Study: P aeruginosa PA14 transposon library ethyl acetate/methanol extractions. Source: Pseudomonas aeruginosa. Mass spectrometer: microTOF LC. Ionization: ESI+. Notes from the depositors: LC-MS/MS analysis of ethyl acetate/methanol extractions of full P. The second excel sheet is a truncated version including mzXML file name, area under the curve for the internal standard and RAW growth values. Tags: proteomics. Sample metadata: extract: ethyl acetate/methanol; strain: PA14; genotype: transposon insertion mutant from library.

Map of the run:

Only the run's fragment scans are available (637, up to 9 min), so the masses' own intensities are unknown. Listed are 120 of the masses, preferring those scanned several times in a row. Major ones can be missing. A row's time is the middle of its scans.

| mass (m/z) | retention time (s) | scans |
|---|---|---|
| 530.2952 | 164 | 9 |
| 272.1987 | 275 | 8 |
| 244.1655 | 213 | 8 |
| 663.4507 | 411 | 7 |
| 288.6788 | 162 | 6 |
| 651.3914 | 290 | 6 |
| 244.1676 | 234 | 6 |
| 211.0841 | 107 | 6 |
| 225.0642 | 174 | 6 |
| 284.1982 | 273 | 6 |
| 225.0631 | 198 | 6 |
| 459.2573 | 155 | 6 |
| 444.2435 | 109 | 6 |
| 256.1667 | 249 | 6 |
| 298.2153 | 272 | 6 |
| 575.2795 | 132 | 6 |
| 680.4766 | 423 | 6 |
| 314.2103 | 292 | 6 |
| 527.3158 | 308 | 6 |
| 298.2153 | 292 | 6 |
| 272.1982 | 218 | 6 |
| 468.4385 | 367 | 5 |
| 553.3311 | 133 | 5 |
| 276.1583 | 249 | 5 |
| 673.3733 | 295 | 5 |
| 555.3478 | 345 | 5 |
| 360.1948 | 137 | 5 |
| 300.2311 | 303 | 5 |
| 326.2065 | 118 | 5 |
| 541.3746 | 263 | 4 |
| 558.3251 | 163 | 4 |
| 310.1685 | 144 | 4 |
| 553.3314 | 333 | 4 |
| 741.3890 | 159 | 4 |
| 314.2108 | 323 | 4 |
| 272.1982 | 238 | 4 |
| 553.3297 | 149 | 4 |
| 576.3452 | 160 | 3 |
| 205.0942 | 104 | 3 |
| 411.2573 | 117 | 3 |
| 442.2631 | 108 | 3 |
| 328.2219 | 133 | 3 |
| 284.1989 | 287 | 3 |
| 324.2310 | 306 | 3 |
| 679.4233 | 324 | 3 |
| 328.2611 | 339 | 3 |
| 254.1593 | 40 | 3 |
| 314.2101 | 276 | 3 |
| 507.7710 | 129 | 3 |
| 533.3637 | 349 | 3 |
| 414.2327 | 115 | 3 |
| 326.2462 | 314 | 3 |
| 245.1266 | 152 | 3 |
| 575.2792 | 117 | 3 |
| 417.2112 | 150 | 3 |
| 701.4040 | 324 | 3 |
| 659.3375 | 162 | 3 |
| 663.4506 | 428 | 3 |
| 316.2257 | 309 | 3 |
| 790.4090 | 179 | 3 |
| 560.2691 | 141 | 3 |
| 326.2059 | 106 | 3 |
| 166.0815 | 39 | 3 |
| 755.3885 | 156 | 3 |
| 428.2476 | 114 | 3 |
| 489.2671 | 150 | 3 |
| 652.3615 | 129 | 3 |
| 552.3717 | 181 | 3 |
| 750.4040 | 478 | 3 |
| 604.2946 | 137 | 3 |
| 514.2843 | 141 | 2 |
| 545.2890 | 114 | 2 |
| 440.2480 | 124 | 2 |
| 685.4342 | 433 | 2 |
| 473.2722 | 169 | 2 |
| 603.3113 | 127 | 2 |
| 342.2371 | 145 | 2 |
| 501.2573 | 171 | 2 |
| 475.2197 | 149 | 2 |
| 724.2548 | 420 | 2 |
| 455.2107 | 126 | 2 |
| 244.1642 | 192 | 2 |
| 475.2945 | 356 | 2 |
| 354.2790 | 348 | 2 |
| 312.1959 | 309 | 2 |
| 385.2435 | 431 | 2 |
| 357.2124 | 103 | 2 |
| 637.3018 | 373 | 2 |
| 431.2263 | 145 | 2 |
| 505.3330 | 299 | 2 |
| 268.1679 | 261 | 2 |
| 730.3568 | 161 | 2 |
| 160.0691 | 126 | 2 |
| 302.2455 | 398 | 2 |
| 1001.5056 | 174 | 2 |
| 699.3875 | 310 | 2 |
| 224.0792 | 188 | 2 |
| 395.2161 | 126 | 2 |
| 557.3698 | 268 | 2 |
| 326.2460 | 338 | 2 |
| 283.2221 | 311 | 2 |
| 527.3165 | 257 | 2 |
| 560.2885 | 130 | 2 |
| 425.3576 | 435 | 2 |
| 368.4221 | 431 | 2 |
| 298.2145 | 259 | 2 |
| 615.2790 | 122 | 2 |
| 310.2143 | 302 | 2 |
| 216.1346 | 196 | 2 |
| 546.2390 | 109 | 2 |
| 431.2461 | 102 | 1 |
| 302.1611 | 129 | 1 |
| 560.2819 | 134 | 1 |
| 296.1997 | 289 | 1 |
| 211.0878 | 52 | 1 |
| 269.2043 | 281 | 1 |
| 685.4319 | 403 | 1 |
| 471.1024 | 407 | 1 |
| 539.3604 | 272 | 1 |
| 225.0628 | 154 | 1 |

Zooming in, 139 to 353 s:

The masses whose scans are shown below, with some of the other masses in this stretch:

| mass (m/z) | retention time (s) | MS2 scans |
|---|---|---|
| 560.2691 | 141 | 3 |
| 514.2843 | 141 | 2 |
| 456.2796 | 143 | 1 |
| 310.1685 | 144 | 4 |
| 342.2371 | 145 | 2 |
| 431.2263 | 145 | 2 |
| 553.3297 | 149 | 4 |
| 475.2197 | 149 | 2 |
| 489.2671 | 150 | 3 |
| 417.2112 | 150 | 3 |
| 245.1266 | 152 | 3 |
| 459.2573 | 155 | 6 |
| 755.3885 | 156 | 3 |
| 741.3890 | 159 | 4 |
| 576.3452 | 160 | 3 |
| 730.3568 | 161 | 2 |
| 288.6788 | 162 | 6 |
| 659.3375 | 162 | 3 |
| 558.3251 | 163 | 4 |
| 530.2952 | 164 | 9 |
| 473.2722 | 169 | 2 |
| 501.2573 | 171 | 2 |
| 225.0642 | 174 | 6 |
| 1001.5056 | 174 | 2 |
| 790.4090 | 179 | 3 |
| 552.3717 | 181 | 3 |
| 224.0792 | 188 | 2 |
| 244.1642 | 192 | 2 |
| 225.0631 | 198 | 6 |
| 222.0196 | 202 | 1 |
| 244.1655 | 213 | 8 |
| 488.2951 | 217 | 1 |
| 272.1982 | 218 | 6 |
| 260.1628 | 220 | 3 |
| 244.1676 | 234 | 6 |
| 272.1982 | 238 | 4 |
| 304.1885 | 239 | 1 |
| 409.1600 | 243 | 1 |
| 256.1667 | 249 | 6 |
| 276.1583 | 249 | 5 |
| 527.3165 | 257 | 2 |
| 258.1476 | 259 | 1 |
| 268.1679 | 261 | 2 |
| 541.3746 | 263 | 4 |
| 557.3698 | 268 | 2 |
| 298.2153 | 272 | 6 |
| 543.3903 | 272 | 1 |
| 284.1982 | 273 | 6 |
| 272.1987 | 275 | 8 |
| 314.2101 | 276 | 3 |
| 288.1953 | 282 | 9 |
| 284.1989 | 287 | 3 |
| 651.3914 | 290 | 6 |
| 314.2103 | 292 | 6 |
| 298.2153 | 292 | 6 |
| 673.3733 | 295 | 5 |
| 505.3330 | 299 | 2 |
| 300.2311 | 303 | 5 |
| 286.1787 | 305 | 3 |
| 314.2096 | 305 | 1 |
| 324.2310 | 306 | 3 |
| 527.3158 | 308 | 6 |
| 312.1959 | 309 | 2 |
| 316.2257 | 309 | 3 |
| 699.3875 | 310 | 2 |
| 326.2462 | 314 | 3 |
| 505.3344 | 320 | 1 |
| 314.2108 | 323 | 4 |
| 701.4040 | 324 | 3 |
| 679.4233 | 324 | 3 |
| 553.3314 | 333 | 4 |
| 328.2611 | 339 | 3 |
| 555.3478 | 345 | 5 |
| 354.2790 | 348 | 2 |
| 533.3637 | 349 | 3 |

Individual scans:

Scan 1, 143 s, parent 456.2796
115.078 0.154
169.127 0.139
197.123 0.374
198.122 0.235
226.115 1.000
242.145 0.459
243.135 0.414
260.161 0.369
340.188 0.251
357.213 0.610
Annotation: Ion C21H38N5O6+, likely [M+H]+ of C21H37N5O6; structure open. Confidence 0.98.
Ranked candidates for C21H37N5O6 [M+H]+: CC(C)CC(NC(=O)C(CCC(N)=O)NC(=O)C1CCCN1C(=O)C(N)C(C)C)C(=O)O (in silico) 7% | CCC(C)C(NC(=O)C(CCC(N)=O)NC(=O)C1CCCN1C(=O)C(N)C(C)C)C(=O)O (in silico) 5% | none of these 88%
Peak formulas, by exact mass: m/z 357.213 C16H29N4O5+ | m/z 340.188 C16H26N3O5+ | m/z 260.161 C11H22N3O4+ | m/z 243.135 C11H19N2O4+ | m/z 242.145 C6H20N5O5+ | m/z 226.115 C5H16N5O5+ | m/z 198.122 C9H16N3O2+ | m/z 197.123 C5H17N4O4+

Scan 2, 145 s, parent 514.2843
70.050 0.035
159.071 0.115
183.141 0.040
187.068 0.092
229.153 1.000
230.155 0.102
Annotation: Ion formula C23H40N5O8+; adduct and structure open. Confidence 0.92.
Peak formulas, by exact mass: m/z 229.153 C11H21N2O3+

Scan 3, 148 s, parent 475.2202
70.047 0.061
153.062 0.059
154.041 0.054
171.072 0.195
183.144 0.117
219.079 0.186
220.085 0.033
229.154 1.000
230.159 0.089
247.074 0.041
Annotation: Ion formula C20H35N4O7S+; adduct and structure open. Confidence 1.00.
Peak formulas, by exact mass: m/z 229.154 C11H21N2O3+

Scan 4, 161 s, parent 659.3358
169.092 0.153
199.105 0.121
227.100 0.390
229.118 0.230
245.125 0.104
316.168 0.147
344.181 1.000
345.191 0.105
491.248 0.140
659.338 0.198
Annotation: Ion C32H47N6O9+, likely [M+H]+ of C32H46N6O9; structure open. Confidence 0.95. Likely class: Carboxylic acids and derivatives.
Ranked candidates for C32H46N6O9 [M+H]+: CC(N)C(=O)N1CCCC1C(=O)NC(Cc1ccccc1)C(=O)N1CCCC1C(=O)NC(CCC(=O)O)C(=O)NC(C(=O)O)C(C)C (in silico) 23% | none of these 77%
Peak formulas, by exact mass: m/z 659.338 C32H47N6O9+ precursor | m/z 245.125 C9H17N4O4+ | m/z 227.100 C5H15N4O6+ | m/z 199.105 C4H15N4O5+

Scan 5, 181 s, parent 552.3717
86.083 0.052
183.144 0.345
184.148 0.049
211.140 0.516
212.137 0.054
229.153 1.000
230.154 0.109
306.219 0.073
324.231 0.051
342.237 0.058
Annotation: Ion C28H50N5O6+, likely [M+H]+ of C28H49N5O6; structure open. Confidence 0.94.
Ranked candidates for C28H49N5O6 [M+H]+: CC(C)CC(N)C(=O)N1CCCC1C(=O)NC(CC(C)C)C(=O)N1CCCC1C(=O)NC(CC(C)C)C(=O)O 33% | CCC(C)C(N)C(=O)N1CCCC1C(=O)NC(C(=O)N1CCCC1C(=O)NC(C(=O)O)C(C)CC)C(C)CC (in silico) 10% | none of these 57%
Peak formulas, by exact mass: m/z 324.231 C17H30N3O3+ | m/z 306.219 C17H28N3O2+ | m/z 229.153 C11H21N2O3+ | m/z 211.140 C6H19N4O4+

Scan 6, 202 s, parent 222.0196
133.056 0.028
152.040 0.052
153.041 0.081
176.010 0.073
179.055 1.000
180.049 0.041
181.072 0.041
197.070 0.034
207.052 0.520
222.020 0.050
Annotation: Likely metal adduct ion. Confidence 0.72.

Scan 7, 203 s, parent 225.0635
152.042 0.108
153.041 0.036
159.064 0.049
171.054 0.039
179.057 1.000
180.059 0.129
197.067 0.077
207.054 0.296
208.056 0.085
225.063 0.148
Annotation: [M+H]+ of C13H8N2O2: phenazine-1-carboxylic acid, O=C(O)c1cccc2nc3ccccc3nc12.

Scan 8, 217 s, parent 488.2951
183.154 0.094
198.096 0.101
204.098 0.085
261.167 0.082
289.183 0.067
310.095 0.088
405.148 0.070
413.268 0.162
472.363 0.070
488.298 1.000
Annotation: Best ion formula, uncertain: C26H43NNaO6+. A better scan would help confirm this.

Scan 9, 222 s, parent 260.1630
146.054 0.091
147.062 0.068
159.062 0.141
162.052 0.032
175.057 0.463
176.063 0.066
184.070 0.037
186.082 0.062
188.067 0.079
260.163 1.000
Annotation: Best ion formula, uncertain: C16H22NO2+. A better scan would help confirm this.

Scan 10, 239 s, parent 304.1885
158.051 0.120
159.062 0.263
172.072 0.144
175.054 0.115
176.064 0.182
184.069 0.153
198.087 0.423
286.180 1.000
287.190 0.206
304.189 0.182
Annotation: Best ion formula, uncertain: C18H26NO3+. A better scan would help confirm this. Much of the strong signal is not assigned to this ion.

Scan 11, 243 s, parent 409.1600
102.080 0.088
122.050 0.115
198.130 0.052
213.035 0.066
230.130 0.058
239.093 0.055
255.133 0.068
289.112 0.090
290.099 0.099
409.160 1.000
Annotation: Ion formula C22H26NaO6+; adduct and structure open. Another ion of the same compound would help confirm this.

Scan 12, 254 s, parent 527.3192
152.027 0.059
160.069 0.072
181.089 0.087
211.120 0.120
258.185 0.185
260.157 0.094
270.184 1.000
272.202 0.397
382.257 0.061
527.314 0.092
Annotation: [M+Na]+ of C26H48O9; a weak lead is Rha-C10-C10, CCCCCCCC(CC(=O)O)OC(=O)CC(CCCCCCC)OC1OC(C)C(O)C(O)C1O or something close to it. A better scan would help confirm this. Confidence 0.54.
Peak formulas, by exact mass: m/z 527.314 C26H48NaO9+ precursor | m/z 211.120 C8H19O6+

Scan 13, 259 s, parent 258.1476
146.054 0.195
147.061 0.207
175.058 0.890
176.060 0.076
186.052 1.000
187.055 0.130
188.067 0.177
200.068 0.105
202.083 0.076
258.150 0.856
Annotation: Best ion formula, uncertain: C16H20NO2+. Much of the strong signal is not assigned to this ion.

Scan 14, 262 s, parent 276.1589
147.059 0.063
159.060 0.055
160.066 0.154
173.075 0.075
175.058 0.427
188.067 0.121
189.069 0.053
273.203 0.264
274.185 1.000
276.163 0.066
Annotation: Best ion formula, uncertain: C16H22NO3+. A better scan would help confirm this. Much of the strong signal is not assigned to this ion.

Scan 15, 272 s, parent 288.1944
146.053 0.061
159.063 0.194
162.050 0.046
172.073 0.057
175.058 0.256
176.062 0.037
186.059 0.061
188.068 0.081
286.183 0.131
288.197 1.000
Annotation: Best ion formula, uncertain: C18H26NO2+. A better scan would help confirm this.

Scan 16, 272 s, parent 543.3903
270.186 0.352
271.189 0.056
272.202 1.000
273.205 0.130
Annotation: Best ion formula, uncertain: C36H51N2O2+. Confidence 0.82.
Peak formulas, by exact mass: m/z 272.202 C18H26NO+ | m/z 270.186 C18H24NO+

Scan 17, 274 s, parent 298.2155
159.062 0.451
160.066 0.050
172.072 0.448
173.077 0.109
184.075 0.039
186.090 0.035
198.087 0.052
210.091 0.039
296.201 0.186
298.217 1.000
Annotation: Best ion formula, uncertain: C20H28NO+. A better scan would help confirm this.

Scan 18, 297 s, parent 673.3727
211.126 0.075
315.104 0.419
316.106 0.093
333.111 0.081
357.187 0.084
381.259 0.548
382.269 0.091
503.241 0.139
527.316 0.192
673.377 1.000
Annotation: [M+Na]+ of C32H58O13; a weak lead is Rha-Rha-C10-C10, CCCCCCCC(CC(=O)O)OC(=O)CC(CCCCCCC)OC1OC(C)C(O)C(O)C1OC1OC(C)C(O)C(O)C1O or something close to it. Confidence 0.64. Likely class: Fatty Acyls.
Peak formulas, by exact mass: m/z 673.377 C32H58NaO13+ precursor | m/z 527.316 C26H48NaO9+ | m/z 503.241 C22H40NaO11+

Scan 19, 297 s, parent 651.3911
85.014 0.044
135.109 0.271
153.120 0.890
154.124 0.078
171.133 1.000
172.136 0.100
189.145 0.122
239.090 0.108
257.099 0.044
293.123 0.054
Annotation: Appears at about the same time as scan 18, and the two masses fit one molecule, C32H58O13, as [M+Na]+ there and [M+H]+ here. So this ion is probably C32H59O13+.

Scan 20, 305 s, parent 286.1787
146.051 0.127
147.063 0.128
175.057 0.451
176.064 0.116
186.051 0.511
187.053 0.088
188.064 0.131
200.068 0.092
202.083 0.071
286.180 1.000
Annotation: Best ion formula, uncertain: C18H24NO2+. A better scan would help confirm this. Much of the strong signal is not assigned to this ion.

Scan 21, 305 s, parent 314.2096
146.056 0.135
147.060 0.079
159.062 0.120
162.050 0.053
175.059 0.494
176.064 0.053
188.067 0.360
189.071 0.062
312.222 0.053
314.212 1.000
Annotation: Probably not a sample metabolite as such: magnesium adduct ion, MgC16H33NOCl+. Confidence 0.64.

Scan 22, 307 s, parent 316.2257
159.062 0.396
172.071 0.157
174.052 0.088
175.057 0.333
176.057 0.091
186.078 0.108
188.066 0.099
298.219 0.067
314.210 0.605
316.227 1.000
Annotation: Best ion formula, uncertain: C20H30NO2+. A better scan would help confirm this.

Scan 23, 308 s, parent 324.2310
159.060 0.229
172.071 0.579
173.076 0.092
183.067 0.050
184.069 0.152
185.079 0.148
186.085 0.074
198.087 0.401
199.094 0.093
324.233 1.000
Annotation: Best ion formula, uncertain: C22H30NO+. A better scan would help confirm this. Much of the strong signal is not assigned to this ion.

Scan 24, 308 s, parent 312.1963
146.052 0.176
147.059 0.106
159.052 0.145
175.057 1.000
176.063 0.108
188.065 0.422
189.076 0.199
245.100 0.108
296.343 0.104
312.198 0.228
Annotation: Best ion formula, uncertain: C20H26NO2+. A better scan would help confirm this. Much of the strong signal is not assigned to this ion.

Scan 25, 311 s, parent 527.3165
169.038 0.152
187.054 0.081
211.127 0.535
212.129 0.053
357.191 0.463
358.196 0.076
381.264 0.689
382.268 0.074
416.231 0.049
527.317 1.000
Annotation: Likely Rha-C10-C10, CCCCCCCC(CC(=O)O)OC(=O)CC(CCCCCCC)OC1OC(C)C(O)C(O)C1O or a close isomer (C26H48O9, [M+Na]+). Confidence 0.77. Likely class: Fatty Acyls.

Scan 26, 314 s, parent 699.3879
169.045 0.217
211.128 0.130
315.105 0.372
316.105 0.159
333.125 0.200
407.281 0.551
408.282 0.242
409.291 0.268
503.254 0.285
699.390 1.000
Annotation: Best ion formula, uncertain: C34H60NaO13+. A better scan would help confirm this. Confidence 0.61.
Peak formulas, by exact mass: m/z 699.390 C34H60NaO13+ precursor | m/z 503.254 C24H39O11+ | m/z 211.128 C10H20NaO3+ | m/z 169.045 C6H10NaO4+

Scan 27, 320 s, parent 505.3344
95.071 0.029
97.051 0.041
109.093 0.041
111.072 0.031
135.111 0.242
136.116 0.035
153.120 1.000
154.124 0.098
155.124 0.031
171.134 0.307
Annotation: Best ion formula, uncertain: C26H49O9+. A better scan would help confirm this. Much of the strong signal is not assigned to this ion.

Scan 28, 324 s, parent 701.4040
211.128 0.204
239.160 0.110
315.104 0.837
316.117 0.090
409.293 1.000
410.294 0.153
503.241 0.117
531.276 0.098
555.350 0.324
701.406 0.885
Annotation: [M+Na]+ of C34H62O13; a weak lead is CCCCCCCCCC(CC(=O)O)OC(=O)CC(CCCCCCC)OC1OC(C)C(O)C(O)C1OC1OC(C)C(O)C(O)C1O or something close to it. Confidence 0.52. Likely class: Fatty Acyls.
Ranked candidates for C34H62O13 [M+Na]+: CCCCCCCCCC(CC(=O)O)OC(=O)CC(CCCCCCC)OC1OC(C)C(O)C(O)C1OC1OC(C)C(O)C(O)C1O 38% | none of these 62%
Peak formulas, by exact mass: m/z 701.406 C34H62NaO13+ precursor | m/z 555.350 C28H52NaO9+ | m/z 503.241 C22H40NaO11+ | m/z 239.160 C12H24NaO3+ | m/z 211.128 C10H20NaO3+

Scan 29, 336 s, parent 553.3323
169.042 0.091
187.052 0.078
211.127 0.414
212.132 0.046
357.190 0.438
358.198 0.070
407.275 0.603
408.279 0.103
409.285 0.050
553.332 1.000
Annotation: Ion C28H50NaO9+, likely [M+Na]+ of C28H50O9; structure open. Confidence 0.95. Likely class: Fatty Acyls.
Ranked candidates for C28H50O9 [M+Na]+: CCCCCCC=CCC(CC(=O)OC(CCCCCCC)CC(=O)O)OC1OC(C)C(O)C(O)C1O 12% | CCCCCCCC=CC(CC(=O)O)OC(=O)CC(CCCCCCC)OC1OC(C)C(O)C(O)C1O (in silico) 11% | none of these 77%
Peak formulas, by exact mass: m/z 553.332 C28H50NaO9+ precursor | m/z 407.275 C22H40NaO5+

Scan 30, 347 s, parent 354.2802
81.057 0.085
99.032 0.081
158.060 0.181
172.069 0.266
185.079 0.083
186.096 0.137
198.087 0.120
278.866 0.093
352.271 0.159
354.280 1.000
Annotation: Best ion formula, uncertain: C24H36NO+. A better scan would help confirm this.

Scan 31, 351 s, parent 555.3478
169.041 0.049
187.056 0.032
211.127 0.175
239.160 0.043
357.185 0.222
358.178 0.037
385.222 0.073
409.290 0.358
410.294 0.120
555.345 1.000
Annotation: [M+Na]+ of C28H52O9; a weak lead is CCCCCCCCCC(CC(=O)O)OC(=O)CC(CCCCCCC)OC1OC(C)C(O)C(O)C1O or something close to it. Confidence 0.51. Likely class: Fatty Acyls.
Ranked candidates for C28H52O9 [M+Na]+: CCCCCCCCCC(CC(=O)O)OC(=O)CC(CCCCCCC)OC1OC(C)C(O)C(O)C1O 40% | CCCCCCCCCC(CC(=O)OC(CCCCCCC)CC(=O)O)OC1OC(C)C(O)C(O)C1O 15% | none of these 45%
Peak formulas, by exact mass: m/z 555.345 C28H52NaO9+ precursor | m/z 409.290 C22H42NaO5+ | m/z 357.185 C16H30NaO7+ | m/z 239.160 C12H24NaO3+

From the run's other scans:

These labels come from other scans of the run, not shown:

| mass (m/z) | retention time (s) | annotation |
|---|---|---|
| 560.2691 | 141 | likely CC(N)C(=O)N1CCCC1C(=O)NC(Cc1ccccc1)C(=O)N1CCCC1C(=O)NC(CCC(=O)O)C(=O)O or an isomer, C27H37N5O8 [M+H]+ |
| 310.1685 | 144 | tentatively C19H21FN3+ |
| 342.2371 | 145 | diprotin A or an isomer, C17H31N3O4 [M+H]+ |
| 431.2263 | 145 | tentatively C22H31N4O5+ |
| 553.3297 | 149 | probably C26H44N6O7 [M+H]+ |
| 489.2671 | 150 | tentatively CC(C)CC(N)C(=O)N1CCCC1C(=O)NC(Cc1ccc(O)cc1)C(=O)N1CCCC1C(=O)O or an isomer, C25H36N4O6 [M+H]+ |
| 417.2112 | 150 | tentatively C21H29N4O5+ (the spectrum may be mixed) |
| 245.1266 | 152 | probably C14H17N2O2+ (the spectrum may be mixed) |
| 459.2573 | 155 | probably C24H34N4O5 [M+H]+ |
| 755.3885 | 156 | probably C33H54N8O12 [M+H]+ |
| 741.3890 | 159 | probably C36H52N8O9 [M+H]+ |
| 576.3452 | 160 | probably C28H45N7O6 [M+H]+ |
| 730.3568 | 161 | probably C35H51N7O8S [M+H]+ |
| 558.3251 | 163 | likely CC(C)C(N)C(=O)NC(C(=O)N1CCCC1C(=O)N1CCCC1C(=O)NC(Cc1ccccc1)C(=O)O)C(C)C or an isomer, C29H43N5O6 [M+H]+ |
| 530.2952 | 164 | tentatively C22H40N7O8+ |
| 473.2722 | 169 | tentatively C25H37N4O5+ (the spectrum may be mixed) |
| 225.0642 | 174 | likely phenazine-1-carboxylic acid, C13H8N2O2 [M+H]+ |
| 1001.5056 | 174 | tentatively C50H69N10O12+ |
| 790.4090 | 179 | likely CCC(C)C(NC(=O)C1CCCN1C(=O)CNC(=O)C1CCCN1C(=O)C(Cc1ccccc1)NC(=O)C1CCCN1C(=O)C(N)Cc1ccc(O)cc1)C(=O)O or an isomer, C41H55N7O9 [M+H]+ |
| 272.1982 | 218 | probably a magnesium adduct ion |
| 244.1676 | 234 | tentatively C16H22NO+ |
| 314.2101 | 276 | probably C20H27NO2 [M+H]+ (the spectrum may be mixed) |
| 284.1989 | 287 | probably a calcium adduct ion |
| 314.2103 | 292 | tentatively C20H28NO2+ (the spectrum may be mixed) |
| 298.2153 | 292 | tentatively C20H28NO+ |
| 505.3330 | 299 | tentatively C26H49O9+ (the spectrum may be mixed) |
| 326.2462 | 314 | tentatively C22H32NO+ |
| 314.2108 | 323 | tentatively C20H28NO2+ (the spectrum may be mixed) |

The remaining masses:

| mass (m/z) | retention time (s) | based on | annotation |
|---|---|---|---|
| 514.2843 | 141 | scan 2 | C23H40N5O8+ |
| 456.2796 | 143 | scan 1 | probably C21H37N5O6 [M+H]+ |
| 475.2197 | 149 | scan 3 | C20H35N4O7S+ |
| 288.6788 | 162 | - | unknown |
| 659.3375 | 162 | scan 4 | probably C32H46N6O9 [M+H]+ |
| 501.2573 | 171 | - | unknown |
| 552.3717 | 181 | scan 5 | probably C28H49N5O6 [M+H]+ |
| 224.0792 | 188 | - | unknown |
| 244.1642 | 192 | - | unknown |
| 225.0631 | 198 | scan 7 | likely phenazine-1-carboxylic acid, C13H8N2O2 [M+H]+ |
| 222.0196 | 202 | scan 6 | probably a metal adduct ion |
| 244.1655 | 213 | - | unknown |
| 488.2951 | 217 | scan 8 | tentatively C26H43NNaO6+ |
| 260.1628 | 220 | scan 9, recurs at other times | tentatively C16H22NO2+ (perhaps background, or a peak's tail) |
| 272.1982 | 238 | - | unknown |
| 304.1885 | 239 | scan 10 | tentatively C18H26NO3+ (the spectrum may be mixed) |
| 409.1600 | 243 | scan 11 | probably C22H26NaO6+ |
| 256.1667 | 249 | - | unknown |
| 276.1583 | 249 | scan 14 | tentatively C16H22NO3+ (the spectrum may be mixed) |
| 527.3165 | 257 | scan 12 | tentatively Rha-C10-C10 or an isomer, C26H48O9 [M+Na]+ |
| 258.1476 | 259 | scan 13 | tentatively C16H20NO2+ (the spectrum may be mixed) |
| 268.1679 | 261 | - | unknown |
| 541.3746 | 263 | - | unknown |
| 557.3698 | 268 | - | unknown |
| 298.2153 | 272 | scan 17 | tentatively C20H28NO+ |
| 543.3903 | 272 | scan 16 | tentatively C36H51N2O2+ |
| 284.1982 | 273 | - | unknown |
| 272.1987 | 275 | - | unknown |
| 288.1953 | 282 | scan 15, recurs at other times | tentatively C18H26NO2+ (perhaps background, or a peak's tail) |
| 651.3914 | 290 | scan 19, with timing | probably [M+H]+ of the molecule that gives 673.3733 (tentatively Rha-Rha-C10-C10 or an isomer) |
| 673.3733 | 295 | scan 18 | tentatively Rha-Rha-C10-C10 or an isomer, C32H58O13 [M+Na]+ |
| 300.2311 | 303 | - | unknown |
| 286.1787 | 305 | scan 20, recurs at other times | tentatively C18H24NO2+ (the spectrum may be mixed) (perhaps background, or a peak's tail) |
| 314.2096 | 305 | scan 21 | probably a magnesium adduct ion |
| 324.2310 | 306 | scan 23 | tentatively C22H30NO+ (the spectrum may be mixed) |
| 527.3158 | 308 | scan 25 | likely Rha-C10-C10 or an isomer, C26H48O9 [M+Na]+ |
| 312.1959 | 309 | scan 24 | tentatively C20H26NO2+ (the spectrum may be mixed) |
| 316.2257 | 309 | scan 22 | tentatively C20H30NO2+ |
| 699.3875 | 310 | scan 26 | tentatively C34H60NaO13+ |
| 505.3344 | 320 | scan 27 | tentatively C26H49O9+ (the spectrum may be mixed) |
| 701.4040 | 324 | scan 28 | tentatively CCCCCCCCCC(CC(=O)O)OC(=O)CC(CCCCCCC)OC1OC(C)C(O)C(O)C1OC1OC(C)C(O)C(O)C1O or an isomer, C34H62O13 [M+Na]+ |
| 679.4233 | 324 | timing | probably [M+H]+ of the molecule that gives 701.4040 (C34H62O13) |
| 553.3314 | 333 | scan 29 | probably C28H50O9 [M+Na]+ |
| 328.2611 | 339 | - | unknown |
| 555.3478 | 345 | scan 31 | tentatively CCCCCCCCCC(CC(=O)O)OC(=O)CC(CCCCCCC)OC1OC(C)C(O)C(O)C1O or an isomer, C28H52O9 [M+Na]+ |
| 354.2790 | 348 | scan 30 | tentatively C24H36NO+ |
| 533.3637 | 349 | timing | probably [M+H]+ of the molecule that gives 555.3478 (C28H52O9) |

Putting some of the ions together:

- At 295 s, 2 masses probably come from one molecule, tentatively Rha-Rha-C10-C10 or an isomer (C32H58O13): 673.3733 [M+Na]+ and 651.3914 [M+H]+.
- At 324 s, 2 masses probably come from one molecule, tentatively CCCCCCCCCC(CC(=O)O)OC(=O)CC(CCCCCCC)OC1OC(C)C(O)C(O)C1OC1OC(C)C(O)C(O)C1O or an isomer (C34H62O13): 701.4040 [M+Na]+ and 679.4233 [M+H]+.
- At 345 s, 2 masses probably come from one molecule, tentatively CCCCCCCCCC(CC(=O)O)OC(=O)CC(CCCCCCC)OC1OC(C)C(O)C(O)C1O or an isomer (C28H52O9): 555.3478 [M+Na]+ and 533.3637 [M+H]+.